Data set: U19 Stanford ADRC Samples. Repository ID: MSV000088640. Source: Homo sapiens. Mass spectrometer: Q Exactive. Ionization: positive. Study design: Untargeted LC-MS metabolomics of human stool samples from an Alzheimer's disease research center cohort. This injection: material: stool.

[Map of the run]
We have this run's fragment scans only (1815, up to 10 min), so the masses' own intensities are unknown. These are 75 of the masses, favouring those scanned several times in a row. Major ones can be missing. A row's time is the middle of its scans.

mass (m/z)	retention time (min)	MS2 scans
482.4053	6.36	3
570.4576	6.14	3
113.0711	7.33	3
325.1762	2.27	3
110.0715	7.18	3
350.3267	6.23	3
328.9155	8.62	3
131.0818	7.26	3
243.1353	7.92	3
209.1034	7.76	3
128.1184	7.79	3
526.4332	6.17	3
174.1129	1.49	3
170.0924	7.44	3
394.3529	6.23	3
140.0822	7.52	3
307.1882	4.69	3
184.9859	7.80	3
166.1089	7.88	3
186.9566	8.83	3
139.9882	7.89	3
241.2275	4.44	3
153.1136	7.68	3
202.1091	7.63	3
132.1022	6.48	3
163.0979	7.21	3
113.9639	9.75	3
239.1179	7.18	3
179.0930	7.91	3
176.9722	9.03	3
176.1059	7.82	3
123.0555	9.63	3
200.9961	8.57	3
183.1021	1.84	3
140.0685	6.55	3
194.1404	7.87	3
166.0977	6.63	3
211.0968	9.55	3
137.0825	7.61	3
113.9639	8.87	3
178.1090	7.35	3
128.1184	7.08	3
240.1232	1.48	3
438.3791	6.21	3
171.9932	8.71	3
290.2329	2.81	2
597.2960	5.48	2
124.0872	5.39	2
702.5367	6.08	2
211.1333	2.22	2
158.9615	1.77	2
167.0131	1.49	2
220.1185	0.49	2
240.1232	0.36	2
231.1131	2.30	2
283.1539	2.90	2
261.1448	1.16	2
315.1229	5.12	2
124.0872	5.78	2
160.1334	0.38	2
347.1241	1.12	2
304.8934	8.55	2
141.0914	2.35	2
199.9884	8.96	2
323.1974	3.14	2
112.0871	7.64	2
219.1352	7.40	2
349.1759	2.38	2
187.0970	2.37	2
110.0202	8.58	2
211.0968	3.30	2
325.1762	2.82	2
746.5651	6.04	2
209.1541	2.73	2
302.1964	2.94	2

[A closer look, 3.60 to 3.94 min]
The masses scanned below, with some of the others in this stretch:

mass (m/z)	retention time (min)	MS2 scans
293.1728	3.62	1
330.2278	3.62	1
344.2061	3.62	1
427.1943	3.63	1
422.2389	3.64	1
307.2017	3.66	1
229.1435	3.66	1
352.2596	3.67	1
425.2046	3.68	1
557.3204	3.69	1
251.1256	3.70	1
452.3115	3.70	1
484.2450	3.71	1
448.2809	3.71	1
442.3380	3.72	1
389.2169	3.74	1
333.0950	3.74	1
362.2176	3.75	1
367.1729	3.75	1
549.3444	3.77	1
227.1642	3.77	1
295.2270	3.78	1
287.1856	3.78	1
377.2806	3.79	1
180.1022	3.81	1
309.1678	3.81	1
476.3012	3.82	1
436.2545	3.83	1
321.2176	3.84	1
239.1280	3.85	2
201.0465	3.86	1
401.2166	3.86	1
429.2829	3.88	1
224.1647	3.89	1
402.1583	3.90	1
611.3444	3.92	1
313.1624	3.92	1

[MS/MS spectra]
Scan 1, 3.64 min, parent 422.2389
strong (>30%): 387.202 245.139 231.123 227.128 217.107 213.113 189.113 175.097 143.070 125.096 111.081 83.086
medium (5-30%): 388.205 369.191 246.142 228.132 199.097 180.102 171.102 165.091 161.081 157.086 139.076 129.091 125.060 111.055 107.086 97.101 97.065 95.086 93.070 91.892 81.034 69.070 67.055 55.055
Ion formula C19H36NO9+; adduct and structure open. Estimated probability 1.00. Class: Glycerolipids.
Annotated peaks: 55.055: C4H7+; 67.055: C5H7+; 69.070: C5H9+; 81.034: C5H5O+; 83.086: C6H11+; 93.070: C7H9+; 95.086: C7H11+; 97.065: C6H9O+; 97.101: C7H13+; 107.086: C8H11+; 111.081: C7H11O+; 125.060: C7H9O2+; 125.096: C8H13O+; 129.091: C7H13O2+; 139.076: C8H11O2+; 143.070: C7H11O3+; 157.086: C8H13O3+; 161.081: C7H13O4+; 165.091: C10H13O2+; 171.102: C9H15O3+; 175.097: C8H15O4+; 180.102: C10H14NO2+; 189.113: C9H17O4+; 199.097: C10H15O4+; 213.113: C11H17O4+; 217.107: C10H17O5+; 227.128: C12H19O4+; 231.123: C11H19O5+; 245.139: C12H21O5+; 369.191: C19H29O7+ loss of 2 H2O + NH3; 387.202: C19H31O8+ loss of H2O + NH3

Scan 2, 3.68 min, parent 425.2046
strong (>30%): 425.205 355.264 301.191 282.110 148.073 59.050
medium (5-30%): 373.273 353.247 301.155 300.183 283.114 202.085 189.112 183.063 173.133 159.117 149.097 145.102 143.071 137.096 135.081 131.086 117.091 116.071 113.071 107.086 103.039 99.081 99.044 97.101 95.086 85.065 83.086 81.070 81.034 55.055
By mass alone: 173.133 C13H17+, 159.117 C12H15+, 149.097 C10H13O+, 145.102 C11H13+, 143.071 C7H11O3+, 137.096 C9H13O+, 135.081 C9H11O+, 131.086 C10H11+, 117.091 C6H13O2+, 116.071 C5H10NO2+, 113.071 C5H9N2O+, 107.086 C8H11+, 103.039 C4H7O3+, 99.081 C6H11O+, 99.044 C5H7O2+, 97.101 C7H13+, 95.086 C7H11+, 85.065 C5H9O+, 83.086 C6H11+, 81.070 C6H9+, 81.034 C5H5O+, 59.050 C3H7O+, 55.055 C4H7+.

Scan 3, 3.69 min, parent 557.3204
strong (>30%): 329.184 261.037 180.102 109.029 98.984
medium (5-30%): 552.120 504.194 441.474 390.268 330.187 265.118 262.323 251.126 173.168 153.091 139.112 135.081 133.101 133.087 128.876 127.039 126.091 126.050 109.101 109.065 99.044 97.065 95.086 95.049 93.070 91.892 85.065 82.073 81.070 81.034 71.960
By mass alone: 135.081 C9H11O+, 133.101 C10H13+, 133.087 C6H13O3+, 127.039 C6H7O3+, 126.091 C7H12NO+, 109.101 C8H13+, 109.065 C7H9O+, 109.029 C6H5O2+, 99.044 C5H7O2+, 97.065 C6H9O+, 95.086 C7H11+, 93.070 C7H9+, 85.065 C5H9O+, 81.070 C6H9+, 81.034 C5H5O+. Tentative formulas, best first: C29H46N2NaO7+, score 0.09.

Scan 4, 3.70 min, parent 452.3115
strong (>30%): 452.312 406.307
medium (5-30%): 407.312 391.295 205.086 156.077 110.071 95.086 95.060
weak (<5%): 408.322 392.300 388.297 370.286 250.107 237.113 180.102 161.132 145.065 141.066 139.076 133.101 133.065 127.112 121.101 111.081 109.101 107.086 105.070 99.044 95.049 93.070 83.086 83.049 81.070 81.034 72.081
Ion formula probably C24H42N3O5+. A better scan would help confirm this. Estimated probability 0.70.
Annotated peaks: 72.081: C4H10N+; 81.034: C5H5O+; 81.070: C6H9+; 83.049: C5H7O+; 83.086: C6H11+; 93.070: C7H9+; 95.049: C6H7O+; 95.060: C5H7N2+; 95.086: C7H11+; 99.044: C5H7O2+; 105.070: C8H9+; 107.086: C8H11+; 109.101: C8H13+; 110.071: C5H8N3+; 111.081: C7H11O+; 121.101: C9H13+; 127.112: C8H15O+; 133.065: C9H9O+; 133.101: C10H13+; 139.076: C8H11O2+; 141.066: C6H9N2O2+; 145.065: C10H9O+; 156.077: C6H10N3O2+; 161.132: C12H17+; 180.102: C10H14NO2+; 205.086: C12H13O3+; 237.113: C13H17O4+; 250.107: C13H16NO4+; 370.286: C23H36N3O+; 388.297: C23H38N3O2+ loss of CH2O2 + H2O; 391.295: C23H39N2O3+ loss of CH3NO2; 406.307: C23H40N3O3+ loss of CH2O2; 408.322: C23H42N3O3+ loss of CO2; 452.312: C24H42N3O5+ precursor

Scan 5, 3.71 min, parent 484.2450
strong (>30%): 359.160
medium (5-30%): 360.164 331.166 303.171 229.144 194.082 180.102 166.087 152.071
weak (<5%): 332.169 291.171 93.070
Likely formula C26H33N3O6 ([M+H]+, ion C26H34N3O6+). Estimated probability 0.92. Class: Tetrapyrroles and derivatives.
Annotated peaks: 93.070: C7H9+; 152.071: C8H10NO2+; 166.087: C9H12NO2+; 180.102: C10H14NO2+; 194.082: C10H12NO3+; 229.144: C12H21O4+; 291.171: C16H23N2O3+; 303.171: C17H23N2O3+; 331.166: C18H23N2O4+; 359.160: C19H23N2O5+

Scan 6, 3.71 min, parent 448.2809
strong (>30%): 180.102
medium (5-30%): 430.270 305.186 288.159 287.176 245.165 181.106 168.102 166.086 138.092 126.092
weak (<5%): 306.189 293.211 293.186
Ion formula probably C24H38N3O5+. Estimated probability 0.61.
Annotated peaks: 126.092: C7H12NO+; 138.092: C8H12NO+; 166.086: C9H12NO2+; 168.102: C9H14NO2+; 180.102: C10H14NO2+; 245.165: C15H21N2O+; 287.176: C17H23N2O2+; 288.159: C17H22NO3+; 293.186: C16H25N2O3+; 293.211: C18H29O3+; 305.186: C17H25N2O3+; 430.270: C24H36N3O4+ loss of H2O

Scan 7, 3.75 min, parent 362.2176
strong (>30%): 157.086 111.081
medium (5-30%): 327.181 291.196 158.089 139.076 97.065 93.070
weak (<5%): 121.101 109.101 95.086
Likely formula C17H28O7 ([M+NH4]+, ion C17H32NO7+). Estimated probability 0.94.
Possible structures for C17H28O7 [M+NH4]+ (probability): Monic acid A, CC(=CC(=O)O)CC1OCC(CC2OC2C(C)C(C)O)C(O)C1O, p=0.28; none of these, p=0.72
Annotated peaks: 93.070: C7H9+; 95.086: C7H11+; 97.065: C6H9O+; 109.101: C8H13+; 111.081: C7H11O+; 121.101: C9H13+; 139.076: C8H11O2+; 157.086: C8H13O3+; 327.181: C17H27O6+ loss of H2O + NH3

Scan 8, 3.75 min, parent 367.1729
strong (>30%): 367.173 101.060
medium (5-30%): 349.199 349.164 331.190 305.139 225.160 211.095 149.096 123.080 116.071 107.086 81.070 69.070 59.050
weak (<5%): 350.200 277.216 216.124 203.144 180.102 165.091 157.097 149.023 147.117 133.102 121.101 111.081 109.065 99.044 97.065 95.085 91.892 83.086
Appears at about the same time as scan 7, and the two masses fit one molecule, C17H28O7, as [M+NH4]+ there and [M+Na]+ here. So this ion is probably C17H28NaO7+.
Annotated peaks: 59.050: C3H7O+; 69.070: C5H9+; 81.070: C6H9+; 83.086: C6H11+; 95.085: C7H11+; 97.065: C6H9O+; 99.044: C5H7O2+; 101.060: C5H9O2+; 107.086: C8H11+; 109.065: C7H9O+; 111.081: C7H11O+; 121.101: C9H13+; 123.080: C8H11O+; 133.102: C10H13+; 147.117: C11H15+; 149.023: C8H5O3+; 149.096: C10H13O+; 165.091: C10H13O2+; 203.144: C14H19O+; 211.095: C9H16NaO4+; 349.164: C17H26NaO6+ loss of H2O; 367.173: C17H28NaO7+ precursor

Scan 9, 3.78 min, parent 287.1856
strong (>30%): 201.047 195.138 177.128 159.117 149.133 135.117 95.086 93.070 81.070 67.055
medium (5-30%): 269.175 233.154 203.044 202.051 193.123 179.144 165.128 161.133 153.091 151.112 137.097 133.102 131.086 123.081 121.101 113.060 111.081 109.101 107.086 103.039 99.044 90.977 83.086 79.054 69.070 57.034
Ion formula C15H27O5+; adduct and structure open. Estimated probability 0.97.
Annotated peaks: 57.034: C3H5O+; 67.055: C5H7+; 69.070: C5H9+; 79.054: C6H7+; 81.070: C6H9+; 83.086: C6H11+; 93.070: C7H9+; 95.086: C7H11+; 99.044: C5H7O2+; 103.039: C4H7O3+; 107.086: C8H11+; 109.101: C8H13+; 111.081: C7H11O+; 113.060: C6H9O2+; 121.101: C9H13+; 123.081: C8H11O+; 131.086: C10H11+; 133.102: C10H13+; 135.117: C10H15+; 137.097: C9H13O+; 149.133: C11H17+; 151.112: C10H15O+; 153.091: C9H13O2+; 159.117: C12H15+; 161.133: C12H17+; 165.128: C11H17O+; 177.128: C12H17O+; 179.144: C12H19O+; 193.123: C12H17O2+; 195.138: C12H19O2+ loss of C3H8O3; 233.154: C15H21O2+ loss of 3 H2O; 269.175: C15H25O4+ loss of H2O

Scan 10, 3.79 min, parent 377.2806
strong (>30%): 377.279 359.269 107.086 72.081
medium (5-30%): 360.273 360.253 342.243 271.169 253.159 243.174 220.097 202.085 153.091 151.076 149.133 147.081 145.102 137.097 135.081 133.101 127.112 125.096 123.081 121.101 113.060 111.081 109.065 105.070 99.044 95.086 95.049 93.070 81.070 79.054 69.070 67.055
Likely formula C22H36N2O3 ([M+H]+, ion C22H37N2O3+). Estimated probability 0.84.
Annotated peaks: 67.055: C5H7+; 69.070: C5H9+; 72.081: C4H10N+; 79.054: C6H7+; 81.070: C6H9+; 93.070: C7H9+; 95.049: C6H7O+; 95.086: C7H11+; 99.044: C5H7O2+; 105.070: C8H9+; 107.086: C8H11+; 109.065: C7H9O+; 111.081: C7H11O+; 113.060: C6H9O2+; 121.101: C9H13+; 123.081: C8H11O+; 125.096: C8H13O+; 127.112: C8H15O+; 133.101: C10H13+; 135.081: C9H11O+; 137.097: C9H13O+; 145.102: C11H13+; 147.081: C10H11O+; 149.133: C11H17+; 151.076: C9H11O2+; 153.091: C9H13O2+; 220.097: C12H14NO3+; 243.174: C17H23O+; 342.243: C22H32NO2+ loss of H2O + NH3; 359.269: C22H35N2O2+ loss of H2O; 360.253: C22H34NO3+ loss of NH3; 377.279: C22H37N2O3+ precursor

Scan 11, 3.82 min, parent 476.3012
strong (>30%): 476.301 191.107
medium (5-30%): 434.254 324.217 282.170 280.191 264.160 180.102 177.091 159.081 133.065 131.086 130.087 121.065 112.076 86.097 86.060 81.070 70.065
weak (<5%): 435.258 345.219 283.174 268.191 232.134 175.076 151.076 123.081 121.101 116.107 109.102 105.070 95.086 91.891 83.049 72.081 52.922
Tentatively COCCc1ccc(OCC(O)CN(CC(O)COc2ccc(CCOC)cc2)C(C)C)cc1 (C27H41NO6, [M+H]+). Estimated probability 0.58. Class: Phenol ethers.
Possible structures for C27H41NO6 [M+H]+ (probability): COCCc1ccc(OCC(O)CN(CC(O)COc2ccc(CCOC)cc2)C(C)C)cc1, p=0.58; none of these, p=0.42
Annotated peaks: 70.065: C4H8N+; 72.081: C4H10N+; 81.070: C6H9+; 83.049: C5H7O+; 86.060: C4H8NO+; 86.097: C5H12N+; 95.086: C7H11+; 105.070: C8H9+; 109.102: C8H13+; 112.076: C6H10NO+; 116.107: C6H14NO+; 121.065: C8H9O+; 121.101: C9H13+; 123.081: C8H11O+; 130.087: C6H12NO2+; 131.086: C10H11+; 133.065: C9H9O+; 151.076: C9H11O2+; 159.081: C11H11O+; 175.076: C11H11O2+; 177.091: C11H13O2+; 180.102: C10H14NO2+; 191.107: C12H15O2+; 232.134: C14H18NO2+; 264.160: C15H22NO3+; 268.191: C15H26NO3+; 280.191: C16H26NO3+; 282.170: C15H24NO4+; 324.217: C18H30NO4+; 434.254: C24H36NO6+ loss of C3H6; 476.301: C27H42NO6+ precursor

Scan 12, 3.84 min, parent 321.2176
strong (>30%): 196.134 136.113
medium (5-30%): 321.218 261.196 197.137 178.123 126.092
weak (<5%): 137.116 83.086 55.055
Ion formula probably C18H29N2O3+. Estimated probability 0.81.
Annotated peaks: 55.055: C4H7+; 83.086: C6H11+; 126.092: C7H12NO+; 136.113: C9H14N+; 178.123: C11H16NO+; 196.134: C11H18NO2+; 261.196: C16H25N2O+ loss of C2H4O2; 321.218: C18H29N2O3+ precursor

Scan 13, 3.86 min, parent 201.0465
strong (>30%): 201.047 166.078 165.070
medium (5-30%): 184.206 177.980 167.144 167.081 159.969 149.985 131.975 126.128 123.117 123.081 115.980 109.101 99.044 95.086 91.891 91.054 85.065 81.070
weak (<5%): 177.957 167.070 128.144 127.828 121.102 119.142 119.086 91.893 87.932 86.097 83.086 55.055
Ion formula C13H10Cl+; adduct and structure open. Estimated probability 0.96.
Annotated peaks: 91.054: C7H7+; 165.070: C13H9+ loss of HCl; 166.078: C13H10+•; 201.047: C13H10Cl+ precursor

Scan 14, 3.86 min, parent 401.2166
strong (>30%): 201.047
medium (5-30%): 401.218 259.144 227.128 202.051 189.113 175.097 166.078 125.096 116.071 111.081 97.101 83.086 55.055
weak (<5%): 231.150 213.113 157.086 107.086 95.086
By mass alone: 125.096 C8H13O+, 116.071 C5H10NO2+, 111.081 C7H11O+, 97.101 C7H13+, 83.086 C6H11+, 55.055 C4H7+.

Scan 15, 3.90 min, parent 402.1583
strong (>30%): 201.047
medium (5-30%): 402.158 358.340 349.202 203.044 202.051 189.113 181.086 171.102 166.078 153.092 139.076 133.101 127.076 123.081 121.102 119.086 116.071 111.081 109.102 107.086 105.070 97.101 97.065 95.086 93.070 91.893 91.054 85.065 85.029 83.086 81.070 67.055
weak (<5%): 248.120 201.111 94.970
Tentative formulas, best first: C21H25ClN3O3+, score 0.57; C20H25N3O4P+, score 0.40. The first would be C21H24ClN3O3 as [M+H]+. If C21H25ClN3O3+: assigned product ions: 201.047 C13H10Cl+, 181.086 C10H13O3+, 171.102 C9H15O3+, 153.092 C9H13O2+, 139.076 C8H11O2+, 133.101 C10H13+, 127.076 C7H11O2+, 123.081 C8H11O+, 121.102 C9H13+, 119.086 C9H11+, 116.071 C5H10NO2+, 111.081 C7H11O+, 109.102 C8H13+, 107.086 C8H11+, 105.070 C8H9+, 97.101 C7H13+, 97.065 C6H9O+, 95.086 C7H11+, 93.070 C7H9+, 91.054 C7H7+, 85.065 C5H9O+, 85.029 C4H5O2+, 83.086 C6H11+, 81.070 C6H9+, 67.055 C5H7+.

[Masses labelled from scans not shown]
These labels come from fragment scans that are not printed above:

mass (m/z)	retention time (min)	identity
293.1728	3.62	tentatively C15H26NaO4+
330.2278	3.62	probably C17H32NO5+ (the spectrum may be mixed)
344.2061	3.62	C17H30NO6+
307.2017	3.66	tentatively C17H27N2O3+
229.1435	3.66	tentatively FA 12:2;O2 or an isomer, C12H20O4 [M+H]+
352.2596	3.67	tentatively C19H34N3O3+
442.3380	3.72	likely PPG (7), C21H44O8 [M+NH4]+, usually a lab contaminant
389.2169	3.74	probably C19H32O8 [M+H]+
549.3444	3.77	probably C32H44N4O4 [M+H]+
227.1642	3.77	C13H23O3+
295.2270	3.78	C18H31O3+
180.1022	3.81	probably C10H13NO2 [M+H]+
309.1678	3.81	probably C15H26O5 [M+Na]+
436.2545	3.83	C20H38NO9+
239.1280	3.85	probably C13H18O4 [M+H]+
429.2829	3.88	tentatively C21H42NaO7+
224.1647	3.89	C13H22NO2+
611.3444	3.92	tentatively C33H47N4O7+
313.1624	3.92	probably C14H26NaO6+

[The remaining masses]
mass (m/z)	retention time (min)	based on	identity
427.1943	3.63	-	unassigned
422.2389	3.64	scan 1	C19H36NO9+
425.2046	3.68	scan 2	unassigned
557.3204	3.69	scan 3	unassigned
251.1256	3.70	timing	probably [M+Na]+ of the molecule that gives 229.1435 (tentatively FA 12:2;O2 or an isomer)
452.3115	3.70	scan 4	tentatively C24H42N3O5+
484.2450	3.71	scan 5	probably C26H33N3O6 [M+H]+
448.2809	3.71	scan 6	tentatively C24H38N3O5+
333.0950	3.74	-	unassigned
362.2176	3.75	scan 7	probably C17H28O7 [M+NH4]+
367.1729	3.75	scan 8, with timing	probably [M+Na]+ of the molecule that gives 362.2176 (C17H28O7)
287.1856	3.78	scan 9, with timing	probably [M+H]+ of the molecule that gives 309.1678 (C15H26O5)
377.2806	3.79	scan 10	probably C22H36N2O3 [M+H]+
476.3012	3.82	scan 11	tentatively COCCc1ccc(OCC(O)CN(CC(O)COc2ccc(CCOC)cc2)C(C)C)cc1, C27H41NO6 [M+H]+
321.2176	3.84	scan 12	tentatively C18H29N2O3+
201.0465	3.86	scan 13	C13H10Cl+
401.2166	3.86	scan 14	unassigned
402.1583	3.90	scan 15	unassigned

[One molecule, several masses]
- At 3.66 min, 2 masses probably come from one molecule, tentatively FA 12:2;O2 or an isomer (C12H20O4): 229.1435 [M+H]+ and 251.1256 [M+Na]+.
- At 3.75 min, 2 masses probably come from one molecule, C17H28O7: 362.2176 [M+NH4]+ and 367.1729 [M+Na]+.
- At 3.81 min, 2 masses probably come from one molecule, C15H26O5: 309.1678 [M+Na]+ and 287.1856 [M+H]+.